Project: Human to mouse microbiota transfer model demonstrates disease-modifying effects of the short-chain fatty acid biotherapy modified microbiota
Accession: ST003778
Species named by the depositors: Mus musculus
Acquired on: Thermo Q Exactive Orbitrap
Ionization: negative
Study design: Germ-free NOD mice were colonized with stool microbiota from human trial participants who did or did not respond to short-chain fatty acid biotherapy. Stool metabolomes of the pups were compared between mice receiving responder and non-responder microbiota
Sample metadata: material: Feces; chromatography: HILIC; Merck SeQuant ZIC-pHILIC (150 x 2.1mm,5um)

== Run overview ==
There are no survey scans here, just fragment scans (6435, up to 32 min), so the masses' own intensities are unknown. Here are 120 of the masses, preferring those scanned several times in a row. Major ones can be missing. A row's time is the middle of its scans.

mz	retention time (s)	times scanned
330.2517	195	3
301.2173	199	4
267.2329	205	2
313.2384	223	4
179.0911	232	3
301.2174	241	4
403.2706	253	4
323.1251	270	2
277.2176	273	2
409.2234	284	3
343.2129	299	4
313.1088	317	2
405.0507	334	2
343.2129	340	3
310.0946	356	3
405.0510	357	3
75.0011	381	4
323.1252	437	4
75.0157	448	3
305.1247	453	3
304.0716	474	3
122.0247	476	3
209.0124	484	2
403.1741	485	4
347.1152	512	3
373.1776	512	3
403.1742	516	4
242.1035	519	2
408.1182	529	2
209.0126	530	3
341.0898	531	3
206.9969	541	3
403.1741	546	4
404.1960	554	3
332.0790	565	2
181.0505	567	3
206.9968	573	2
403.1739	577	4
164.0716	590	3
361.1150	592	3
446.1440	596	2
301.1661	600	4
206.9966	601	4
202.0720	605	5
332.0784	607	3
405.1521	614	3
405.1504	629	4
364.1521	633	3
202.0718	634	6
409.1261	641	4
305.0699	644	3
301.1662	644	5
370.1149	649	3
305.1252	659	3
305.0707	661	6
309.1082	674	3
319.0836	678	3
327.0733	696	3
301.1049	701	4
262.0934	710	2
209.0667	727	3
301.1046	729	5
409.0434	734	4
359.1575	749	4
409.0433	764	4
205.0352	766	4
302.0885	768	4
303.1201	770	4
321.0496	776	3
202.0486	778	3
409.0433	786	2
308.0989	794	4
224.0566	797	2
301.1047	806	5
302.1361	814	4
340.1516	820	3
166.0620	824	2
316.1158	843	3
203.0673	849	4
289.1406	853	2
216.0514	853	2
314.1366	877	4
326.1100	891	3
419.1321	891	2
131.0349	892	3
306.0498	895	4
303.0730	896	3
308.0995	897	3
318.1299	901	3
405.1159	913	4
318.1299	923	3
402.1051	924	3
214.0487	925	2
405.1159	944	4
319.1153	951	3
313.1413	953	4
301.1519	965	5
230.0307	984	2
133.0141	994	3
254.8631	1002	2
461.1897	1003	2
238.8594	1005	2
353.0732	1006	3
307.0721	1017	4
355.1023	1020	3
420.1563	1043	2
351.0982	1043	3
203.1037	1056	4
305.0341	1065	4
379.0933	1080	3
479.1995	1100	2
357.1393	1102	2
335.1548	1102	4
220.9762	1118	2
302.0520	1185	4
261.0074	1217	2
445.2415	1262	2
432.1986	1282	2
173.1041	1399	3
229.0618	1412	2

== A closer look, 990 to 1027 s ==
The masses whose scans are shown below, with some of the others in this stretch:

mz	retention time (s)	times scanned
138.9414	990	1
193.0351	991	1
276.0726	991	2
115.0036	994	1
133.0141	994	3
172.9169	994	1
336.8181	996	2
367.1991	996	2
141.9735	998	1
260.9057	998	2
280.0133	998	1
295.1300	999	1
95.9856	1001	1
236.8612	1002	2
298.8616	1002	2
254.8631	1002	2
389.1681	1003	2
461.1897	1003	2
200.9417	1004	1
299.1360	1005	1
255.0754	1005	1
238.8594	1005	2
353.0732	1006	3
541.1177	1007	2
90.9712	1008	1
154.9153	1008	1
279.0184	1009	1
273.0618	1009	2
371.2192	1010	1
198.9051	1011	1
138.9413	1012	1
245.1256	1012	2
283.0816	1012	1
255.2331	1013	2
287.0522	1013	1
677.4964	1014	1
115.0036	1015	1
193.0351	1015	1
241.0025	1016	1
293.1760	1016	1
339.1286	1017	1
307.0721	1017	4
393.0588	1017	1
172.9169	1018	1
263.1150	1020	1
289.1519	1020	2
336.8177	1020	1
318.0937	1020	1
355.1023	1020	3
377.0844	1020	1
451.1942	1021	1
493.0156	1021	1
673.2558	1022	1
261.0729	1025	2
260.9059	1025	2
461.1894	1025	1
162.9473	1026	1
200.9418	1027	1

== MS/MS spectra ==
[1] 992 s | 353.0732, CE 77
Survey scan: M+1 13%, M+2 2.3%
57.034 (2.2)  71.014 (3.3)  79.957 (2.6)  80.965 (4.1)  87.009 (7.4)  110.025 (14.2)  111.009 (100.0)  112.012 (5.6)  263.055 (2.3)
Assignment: Likely formula C12H18O12 ([M-H]-, ion C12H17O12-).
Annotated peaks:
- 87.009 C3H3O3-
- 111.009 C5H3O3-

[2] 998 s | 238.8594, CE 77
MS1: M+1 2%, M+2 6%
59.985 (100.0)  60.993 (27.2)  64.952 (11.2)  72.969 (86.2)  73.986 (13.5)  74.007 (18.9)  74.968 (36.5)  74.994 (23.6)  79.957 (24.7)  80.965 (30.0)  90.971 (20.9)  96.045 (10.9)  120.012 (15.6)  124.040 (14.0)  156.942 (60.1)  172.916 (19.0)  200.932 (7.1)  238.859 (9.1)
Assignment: Reads as inorganic or metal-containing ion.

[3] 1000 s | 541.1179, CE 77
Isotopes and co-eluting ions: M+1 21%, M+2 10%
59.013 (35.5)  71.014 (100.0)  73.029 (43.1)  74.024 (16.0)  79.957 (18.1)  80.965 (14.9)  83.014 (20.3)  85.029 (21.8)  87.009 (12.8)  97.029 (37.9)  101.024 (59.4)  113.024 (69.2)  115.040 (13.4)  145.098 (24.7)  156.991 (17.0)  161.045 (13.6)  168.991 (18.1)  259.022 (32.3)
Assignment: By mass alone: 161.045 C6H9O5-, 145.098 C6H13N2O2-, 115.040 C5H7O3-, 113.024 C5H5O3-, 101.024 C4H5O3-, 97.029 C5H5O2-, 87.009 C3H3O3-, 85.029 C4H5O2-, 83.014 C4H3O2-, 74.024 C2H4NO2-, 73.029 C3H5O2-, 71.014 C3H3O2-, 59.013 C2H3O2-. No confident formula. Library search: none.

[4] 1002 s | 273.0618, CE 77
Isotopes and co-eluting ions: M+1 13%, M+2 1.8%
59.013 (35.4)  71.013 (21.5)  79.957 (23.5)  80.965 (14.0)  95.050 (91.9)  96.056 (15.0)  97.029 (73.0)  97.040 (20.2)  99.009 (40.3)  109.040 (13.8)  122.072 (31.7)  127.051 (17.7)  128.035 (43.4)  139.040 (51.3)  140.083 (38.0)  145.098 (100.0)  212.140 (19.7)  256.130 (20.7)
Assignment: Neutral losses: C6H8O6 to 97.029. By mass alone: 139.040 C7H7O3-, 128.035 C5H6NO3-, 127.051 C5H7N2O2-, 122.072 C6H8N3-, 109.040 C5H5N2O-, 99.009 C4H3O3-, 97.040 C4H5N2O-, 97.029 C5H5O2-, 95.050 C6H7O-, 71.013 C3H3O2-, 59.013 C2H3O2-. No confident formula. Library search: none.

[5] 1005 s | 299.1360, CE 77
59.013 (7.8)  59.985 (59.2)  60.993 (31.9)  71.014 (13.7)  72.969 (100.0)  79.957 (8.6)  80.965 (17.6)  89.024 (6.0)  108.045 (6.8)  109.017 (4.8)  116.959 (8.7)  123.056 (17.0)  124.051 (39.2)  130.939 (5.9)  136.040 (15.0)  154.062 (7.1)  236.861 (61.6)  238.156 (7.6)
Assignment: By mass alone: 154.062 C6H8N3O2-, 124.051 C5H6N3O-, 123.056 C6H7N2O-, 108.045 C6H6NO-, 89.024 C3H5O3-, 71.014 C3H3O2-, 59.013 C2H3O2-. No confident formula. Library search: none. The spectrum may be mixed.

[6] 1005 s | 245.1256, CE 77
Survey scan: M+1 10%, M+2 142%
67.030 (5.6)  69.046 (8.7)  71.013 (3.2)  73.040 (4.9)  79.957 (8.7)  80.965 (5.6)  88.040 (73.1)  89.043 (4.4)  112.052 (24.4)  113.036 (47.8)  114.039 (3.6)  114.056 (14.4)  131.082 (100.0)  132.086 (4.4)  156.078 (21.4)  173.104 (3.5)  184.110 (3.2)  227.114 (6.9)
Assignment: Composition C9H17N4O4-; not identified further. Likely class: Carboxylic acids and derivatives.
Annotated peaks:
- 67.030 C3H3N2-
- 69.046 C3H5N2-
- 73.040 C2H5N2O-
- 88.040 C3H6NO2-
- 112.052 C4H6N3O-
- 113.036 C4H5N2O2-
- 114.056 C5H8NO2-
- 131.082 C5H11N2O2-
- 156.078 C6H10N3O2- (C3H7NO2 lost)
- 227.114 C9H15N4O3- (H2O lost)

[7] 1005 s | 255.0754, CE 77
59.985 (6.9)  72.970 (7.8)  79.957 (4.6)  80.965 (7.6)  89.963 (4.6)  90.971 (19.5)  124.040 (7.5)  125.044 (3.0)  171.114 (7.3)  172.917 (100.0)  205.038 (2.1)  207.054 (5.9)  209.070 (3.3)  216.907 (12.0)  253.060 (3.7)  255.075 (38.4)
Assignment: By mass alone: 171.114 C8H15N2O2-, 124.040 C6H6NO2-. No confident formula. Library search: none. The spectrum may be mixed.

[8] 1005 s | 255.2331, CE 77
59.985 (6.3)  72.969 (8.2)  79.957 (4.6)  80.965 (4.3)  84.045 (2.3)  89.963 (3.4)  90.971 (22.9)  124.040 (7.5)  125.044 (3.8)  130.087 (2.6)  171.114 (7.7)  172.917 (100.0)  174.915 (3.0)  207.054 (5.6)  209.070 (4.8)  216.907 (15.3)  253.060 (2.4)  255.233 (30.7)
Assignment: No confident formula. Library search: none. The spectrum may be mixed.

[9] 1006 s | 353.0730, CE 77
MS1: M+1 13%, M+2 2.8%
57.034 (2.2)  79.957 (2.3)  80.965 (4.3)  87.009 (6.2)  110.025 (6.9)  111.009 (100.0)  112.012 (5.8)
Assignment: Likely formula C12H18O12 ([M-H]-, ion C12H17O12-).
Annotated peaks:
- 87.009 C3H3O3-
- 111.009 C5H3O3-

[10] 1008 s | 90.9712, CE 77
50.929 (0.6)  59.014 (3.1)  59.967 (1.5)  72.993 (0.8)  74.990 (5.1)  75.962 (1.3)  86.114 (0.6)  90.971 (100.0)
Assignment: No confident formula. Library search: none.

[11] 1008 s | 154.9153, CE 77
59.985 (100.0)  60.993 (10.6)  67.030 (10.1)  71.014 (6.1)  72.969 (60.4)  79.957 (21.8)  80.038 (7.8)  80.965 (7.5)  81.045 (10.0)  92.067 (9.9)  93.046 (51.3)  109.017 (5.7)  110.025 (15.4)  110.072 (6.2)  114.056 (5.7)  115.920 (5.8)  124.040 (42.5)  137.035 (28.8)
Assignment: No confident formula. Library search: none.

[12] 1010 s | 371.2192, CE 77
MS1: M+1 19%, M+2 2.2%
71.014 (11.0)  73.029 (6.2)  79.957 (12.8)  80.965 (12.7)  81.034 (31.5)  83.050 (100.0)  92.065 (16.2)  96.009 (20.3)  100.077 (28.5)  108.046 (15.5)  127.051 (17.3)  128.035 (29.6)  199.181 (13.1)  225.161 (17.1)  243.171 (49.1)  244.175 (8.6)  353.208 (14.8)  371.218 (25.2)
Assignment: Likely formula C18H32N2O6 ([M-H]-, ion C18H31N2O6-).
Chance of each structure for C18H32N2O6 [M-H]-:
- O=C(O)CCCCC(=O)NCCCCCCNC(=O)CCCCC(=O)O 0.52
- none of these 0.48
Annotated peaks:
- 71.014 C3H3O2-
- 73.029 C3H5O2-
- 81.034 C5H5O-
- 83.050 C5H7O-
- 96.009 C4H2NO2-
- 100.077 C5H10NO-
- 108.046 C6H6NO-
- 127.051 C5H7N2O2-
- 128.035 C5H6NO3-
- 199.181 C11H23N2O-
- 225.161 C12H21N2O2-
- 243.171 C12H23N2O3-
- 353.208 C18H29N2O5- (H2O lost)
- 371.218 C18H31N2O6- precursor

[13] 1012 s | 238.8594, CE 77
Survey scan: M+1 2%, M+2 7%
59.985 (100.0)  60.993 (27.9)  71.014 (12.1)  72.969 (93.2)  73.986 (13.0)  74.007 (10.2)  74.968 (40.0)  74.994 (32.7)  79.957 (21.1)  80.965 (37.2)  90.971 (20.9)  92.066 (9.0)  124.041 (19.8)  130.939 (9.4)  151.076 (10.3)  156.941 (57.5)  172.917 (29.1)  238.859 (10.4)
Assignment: Reads as inorganic or metal-containing ion.

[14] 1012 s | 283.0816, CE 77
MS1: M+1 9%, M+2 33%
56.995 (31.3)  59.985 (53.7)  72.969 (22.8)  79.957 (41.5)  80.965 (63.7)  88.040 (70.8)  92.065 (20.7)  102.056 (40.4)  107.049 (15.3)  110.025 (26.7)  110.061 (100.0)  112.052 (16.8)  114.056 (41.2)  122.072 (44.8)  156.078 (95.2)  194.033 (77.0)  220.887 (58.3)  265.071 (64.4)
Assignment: Neutral losses: H2O to 265.071, C6H8O6 to 107.049. By mass alone: 156.078 C6H10N3O2-, 122.072 C6H8N3-, 114.056 C5H8NO2-, 112.052 C4H6N3O-, 110.061 C6H8NO-, 110.025 C5H4NO2-, 102.056 C4H8NO2-, 88.040 C3H6NO2-. No confident formula. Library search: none.

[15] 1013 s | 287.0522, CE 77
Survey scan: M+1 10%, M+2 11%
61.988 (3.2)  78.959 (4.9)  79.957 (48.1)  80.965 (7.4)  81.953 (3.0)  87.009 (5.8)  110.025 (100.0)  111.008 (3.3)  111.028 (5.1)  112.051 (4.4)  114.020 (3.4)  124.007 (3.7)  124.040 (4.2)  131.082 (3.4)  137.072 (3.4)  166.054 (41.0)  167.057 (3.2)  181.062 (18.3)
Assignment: Ion formula probably C10H11N2O8-.
Chance of each structure for C10H12N2O8 [M-H]-:
- Orotidine, O=C(O)c1cc(=O)[nH]c(=O)n1C1OC(CO)C(O)C1O 0.49
- none of these 0.51
Annotated peaks:
- 87.009 C3H3O3-
- 110.025 C5H4NO2-
- 124.040 C6H6NO2-
- 181.062 C8H9N2O3-

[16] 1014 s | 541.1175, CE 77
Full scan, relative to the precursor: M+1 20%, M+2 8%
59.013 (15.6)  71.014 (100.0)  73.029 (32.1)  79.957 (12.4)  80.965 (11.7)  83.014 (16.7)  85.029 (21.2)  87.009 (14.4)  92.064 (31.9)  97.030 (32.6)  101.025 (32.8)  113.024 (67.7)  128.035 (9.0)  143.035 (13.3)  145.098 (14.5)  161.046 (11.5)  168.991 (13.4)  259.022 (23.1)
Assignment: By mass alone: 145.098 C6H13N2O2-, 143.035 C6H7O4-, 128.035 C5H6NO3-, 113.024 C5H5O3-, 101.025 C4H5O3-, 97.030 C5H5O2-, 87.009 C3H3O3-, 85.029 C4H5O2-, 83.014 C4H3O2-, 73.029 C3H5O2-, 71.014 C3H3O2-, 59.013 C2H3O2-. No confident formula. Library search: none.

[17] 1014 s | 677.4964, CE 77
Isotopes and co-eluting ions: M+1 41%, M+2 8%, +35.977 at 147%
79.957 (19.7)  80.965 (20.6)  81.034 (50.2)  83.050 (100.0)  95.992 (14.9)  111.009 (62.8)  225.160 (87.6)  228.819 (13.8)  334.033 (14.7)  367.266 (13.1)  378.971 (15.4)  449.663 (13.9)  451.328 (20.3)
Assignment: By mass alone: 111.009 C5H3O3-, 83.050 C5H7O-, 81.034 C5H5O-. Ranked ion formulas (unconfirmed): C35H69N2O10-, score 0.33. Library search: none.

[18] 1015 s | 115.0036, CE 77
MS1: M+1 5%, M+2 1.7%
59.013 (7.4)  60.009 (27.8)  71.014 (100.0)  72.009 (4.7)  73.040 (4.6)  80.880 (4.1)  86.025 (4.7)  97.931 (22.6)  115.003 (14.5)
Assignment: Composition C4H3O4-; not identified further. Another ion of the same compound would help confirm this.
Annotated peaks:
- 59.013 C2H3O2- (C2O2 lost)
- 71.014 C3H3O2- (CO2 lost)
- 115.003 C4H3O4- precursor

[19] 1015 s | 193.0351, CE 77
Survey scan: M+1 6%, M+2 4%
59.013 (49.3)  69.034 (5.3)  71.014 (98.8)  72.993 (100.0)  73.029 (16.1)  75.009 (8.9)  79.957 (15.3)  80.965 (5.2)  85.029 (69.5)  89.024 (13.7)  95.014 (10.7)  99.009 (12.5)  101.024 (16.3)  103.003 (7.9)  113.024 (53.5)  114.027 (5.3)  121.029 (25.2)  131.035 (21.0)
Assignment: Likely formula C6H10O7 ([M-H]-, ion C6H9O7-). Likely class: Organooxygen compounds.
Chance of each structure for C6H10O7 [M-H]-:
- 2,3,4,5-tetrahydroxy-6-oxohexanoic acid, O=CC(O)C(O)C(O)C(O)C(=O)O 0.41
- Glucuronic acid, O=C(O)C1OC(O)C(O)C(O)C1O 0.15
- 2,3,4-trihydroxy-3-(hydroxymethyl)-5-oxopentanoic acid, O=CC(O)C(O)(CO)C(O)C(=O)O 0.04
- none of these 0.40
Annotated peaks:
- 59.013 C2H3O2-
- 69.034 C4H5O-
- 71.014 C3H3O2-
- 72.993 C2HO3-
- 73.029 C3H5O2-
- 75.009 C2H3O3-
- 85.029 C4H5O2-
- 89.024 C3H5O3-
- 95.014 C5H3O2-
- 99.009 C4H3O3- (C2H6O4 lost)
- 101.024 C4H5O3- (C2H4O4 lost)
- 103.003 C3H3O4- (C3H6O3 lost)
- 113.024 C5H5O3- (CH4O4 lost)
- 131.035 C5H7O4- (CH2O3 lost)

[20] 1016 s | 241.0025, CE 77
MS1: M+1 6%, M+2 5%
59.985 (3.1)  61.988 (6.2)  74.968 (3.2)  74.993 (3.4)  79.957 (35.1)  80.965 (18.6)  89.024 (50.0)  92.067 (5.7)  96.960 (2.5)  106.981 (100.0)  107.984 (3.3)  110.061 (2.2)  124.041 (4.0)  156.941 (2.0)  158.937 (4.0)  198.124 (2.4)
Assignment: Ranked ion formulas (unconfirmed): C6H9O8S-, score 0.82. If right, neutral C6H10O8S, [M-H]-. Under C6H9O8S-: peaks explained: 106.981 C2H3O3S-, 89.024 C3H5O3-, 80.965 HO3S-. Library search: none.

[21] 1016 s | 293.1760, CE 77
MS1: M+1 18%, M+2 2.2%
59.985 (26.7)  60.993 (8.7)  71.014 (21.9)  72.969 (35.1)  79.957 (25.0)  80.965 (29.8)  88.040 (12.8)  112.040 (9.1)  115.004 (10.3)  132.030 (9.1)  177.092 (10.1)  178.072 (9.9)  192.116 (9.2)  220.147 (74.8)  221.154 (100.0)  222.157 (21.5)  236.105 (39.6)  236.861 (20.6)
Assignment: Composition C17H25O4-; not identified further.
Chance of each structure for C17H26O4 [M-H]-:
- CC(C)(C)C1=CC(O)(CCC(=O)O)C=C(C(C)(C)C)C1=O 0.14
- none of these 0.86
Annotated peaks:
- 60.993 CHO3-
- 71.014 C3H3O2-
- 115.004 C4H3O4-
- 177.092 C11H13O2-
- 220.147 C14H20O2-•
- 221.154 C14H21O2- (C3H4O2 lost)
- 236.105 C13H16O4-•

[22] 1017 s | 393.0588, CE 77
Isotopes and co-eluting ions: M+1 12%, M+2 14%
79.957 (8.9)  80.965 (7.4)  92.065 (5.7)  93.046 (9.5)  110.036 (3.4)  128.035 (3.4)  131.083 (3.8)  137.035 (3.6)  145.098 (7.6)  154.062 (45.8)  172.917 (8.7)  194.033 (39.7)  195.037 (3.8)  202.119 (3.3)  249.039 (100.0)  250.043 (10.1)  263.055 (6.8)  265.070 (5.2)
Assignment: By mass alone: 154.062 C6H8N3O2-, 145.098 C6H13N2O2-, 93.046 C5H5N2-. No confident formula. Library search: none.

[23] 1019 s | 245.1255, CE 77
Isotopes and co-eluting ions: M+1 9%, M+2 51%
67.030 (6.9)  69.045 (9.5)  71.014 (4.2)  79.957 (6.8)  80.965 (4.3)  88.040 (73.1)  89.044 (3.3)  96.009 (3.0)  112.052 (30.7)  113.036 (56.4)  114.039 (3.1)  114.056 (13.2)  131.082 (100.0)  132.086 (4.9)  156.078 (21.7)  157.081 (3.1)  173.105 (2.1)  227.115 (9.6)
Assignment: Composition C9H17N4O4-; not identified further. Likely class: Carboxylic acids and derivatives.
Annotated peaks:
- 67.030 C3H3N2-
- 69.045 C3H5N2-
- 71.014 C3H3O2-
- 88.040 C3H6NO2-
- 112.052 C4H6N3O-
- 113.036 C4H5N2O2-
- 114.056 C5H8NO2-
- 131.082 C5H11N2O2-
- 156.078 C6H10N3O2- (C3H7NO2 lost)
- 227.115 C9H15N4O3- (H2O lost)

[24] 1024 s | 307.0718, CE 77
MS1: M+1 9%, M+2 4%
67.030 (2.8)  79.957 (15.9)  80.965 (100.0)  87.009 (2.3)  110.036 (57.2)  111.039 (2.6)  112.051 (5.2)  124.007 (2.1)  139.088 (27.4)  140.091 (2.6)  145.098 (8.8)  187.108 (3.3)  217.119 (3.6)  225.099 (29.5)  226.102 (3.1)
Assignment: Ion formula probably C9H15N4O6S-.
Annotated peaks:
- 80.965 HO3S-
- 110.036 C4H4N3O-
- 112.051 C4H6N3O-
- 139.088 C7H11N2O-
- 145.098 C6H13N2O2-
- 225.099 C9H13N4O3- (H2O3S lost)

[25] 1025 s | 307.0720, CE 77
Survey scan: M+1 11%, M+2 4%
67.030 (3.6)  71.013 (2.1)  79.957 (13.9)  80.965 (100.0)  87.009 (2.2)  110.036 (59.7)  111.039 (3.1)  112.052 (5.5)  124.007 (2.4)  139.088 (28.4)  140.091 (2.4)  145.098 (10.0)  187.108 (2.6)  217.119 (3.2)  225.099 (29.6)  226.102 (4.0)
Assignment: Ion formula probably C9H15N4O6S-.
Annotated peaks:
- 80.965 HO3S-
- 110.036 C4H4N3O-
- 112.052 C4H6N3O-
- 139.088 C7H11N2O-
- 145.098 C6H13N2O2-
- 225.099 C9H13N4O3- (H2O3S lost)

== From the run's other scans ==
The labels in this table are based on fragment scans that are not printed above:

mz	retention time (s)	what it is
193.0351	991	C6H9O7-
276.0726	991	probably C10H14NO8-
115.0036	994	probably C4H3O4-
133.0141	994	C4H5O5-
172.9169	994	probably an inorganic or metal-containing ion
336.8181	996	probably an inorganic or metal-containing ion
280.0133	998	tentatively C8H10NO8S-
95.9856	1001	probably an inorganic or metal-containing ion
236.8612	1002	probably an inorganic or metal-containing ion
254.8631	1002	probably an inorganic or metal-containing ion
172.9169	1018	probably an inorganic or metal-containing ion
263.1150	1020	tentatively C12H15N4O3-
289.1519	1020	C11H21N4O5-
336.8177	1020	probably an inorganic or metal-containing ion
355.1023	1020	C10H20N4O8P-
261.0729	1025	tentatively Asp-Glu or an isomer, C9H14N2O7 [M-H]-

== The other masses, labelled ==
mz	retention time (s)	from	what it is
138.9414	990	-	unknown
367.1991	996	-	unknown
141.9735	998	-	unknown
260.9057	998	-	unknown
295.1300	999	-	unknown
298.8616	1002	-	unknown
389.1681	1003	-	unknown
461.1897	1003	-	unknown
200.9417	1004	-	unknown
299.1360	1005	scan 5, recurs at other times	unknown (perhaps background, or a peak's tail)
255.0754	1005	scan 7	unknown
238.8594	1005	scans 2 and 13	probably an inorganic or metal-containing ion
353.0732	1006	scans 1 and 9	probably C12H18O12 [M-H]-
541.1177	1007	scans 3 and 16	unknown
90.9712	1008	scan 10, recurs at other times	unknown (perhaps background, or a peak's tail)
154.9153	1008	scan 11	unknown
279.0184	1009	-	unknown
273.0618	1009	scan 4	unknown
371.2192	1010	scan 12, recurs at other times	probably C18H32N2O6 [M-H]- (perhaps background, or a peak's tail)
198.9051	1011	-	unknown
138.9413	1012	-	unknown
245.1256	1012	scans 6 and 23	C9H17N4O4-
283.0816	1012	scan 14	unknown
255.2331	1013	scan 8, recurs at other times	unknown (perhaps background, or a peak's tail)
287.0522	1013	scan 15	tentatively C10H11N2O8-
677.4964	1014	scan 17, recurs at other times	unknown (perhaps background, or a peak's tail)
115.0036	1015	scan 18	probably C4H3O4-
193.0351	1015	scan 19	probably C6H10O7 [M-H]-
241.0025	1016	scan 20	unknown
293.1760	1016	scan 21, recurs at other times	C17H25O4- (perhaps background, or a peak's tail)
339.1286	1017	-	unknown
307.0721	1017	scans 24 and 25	tentatively C9H15N4O6S-
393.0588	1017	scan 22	unknown
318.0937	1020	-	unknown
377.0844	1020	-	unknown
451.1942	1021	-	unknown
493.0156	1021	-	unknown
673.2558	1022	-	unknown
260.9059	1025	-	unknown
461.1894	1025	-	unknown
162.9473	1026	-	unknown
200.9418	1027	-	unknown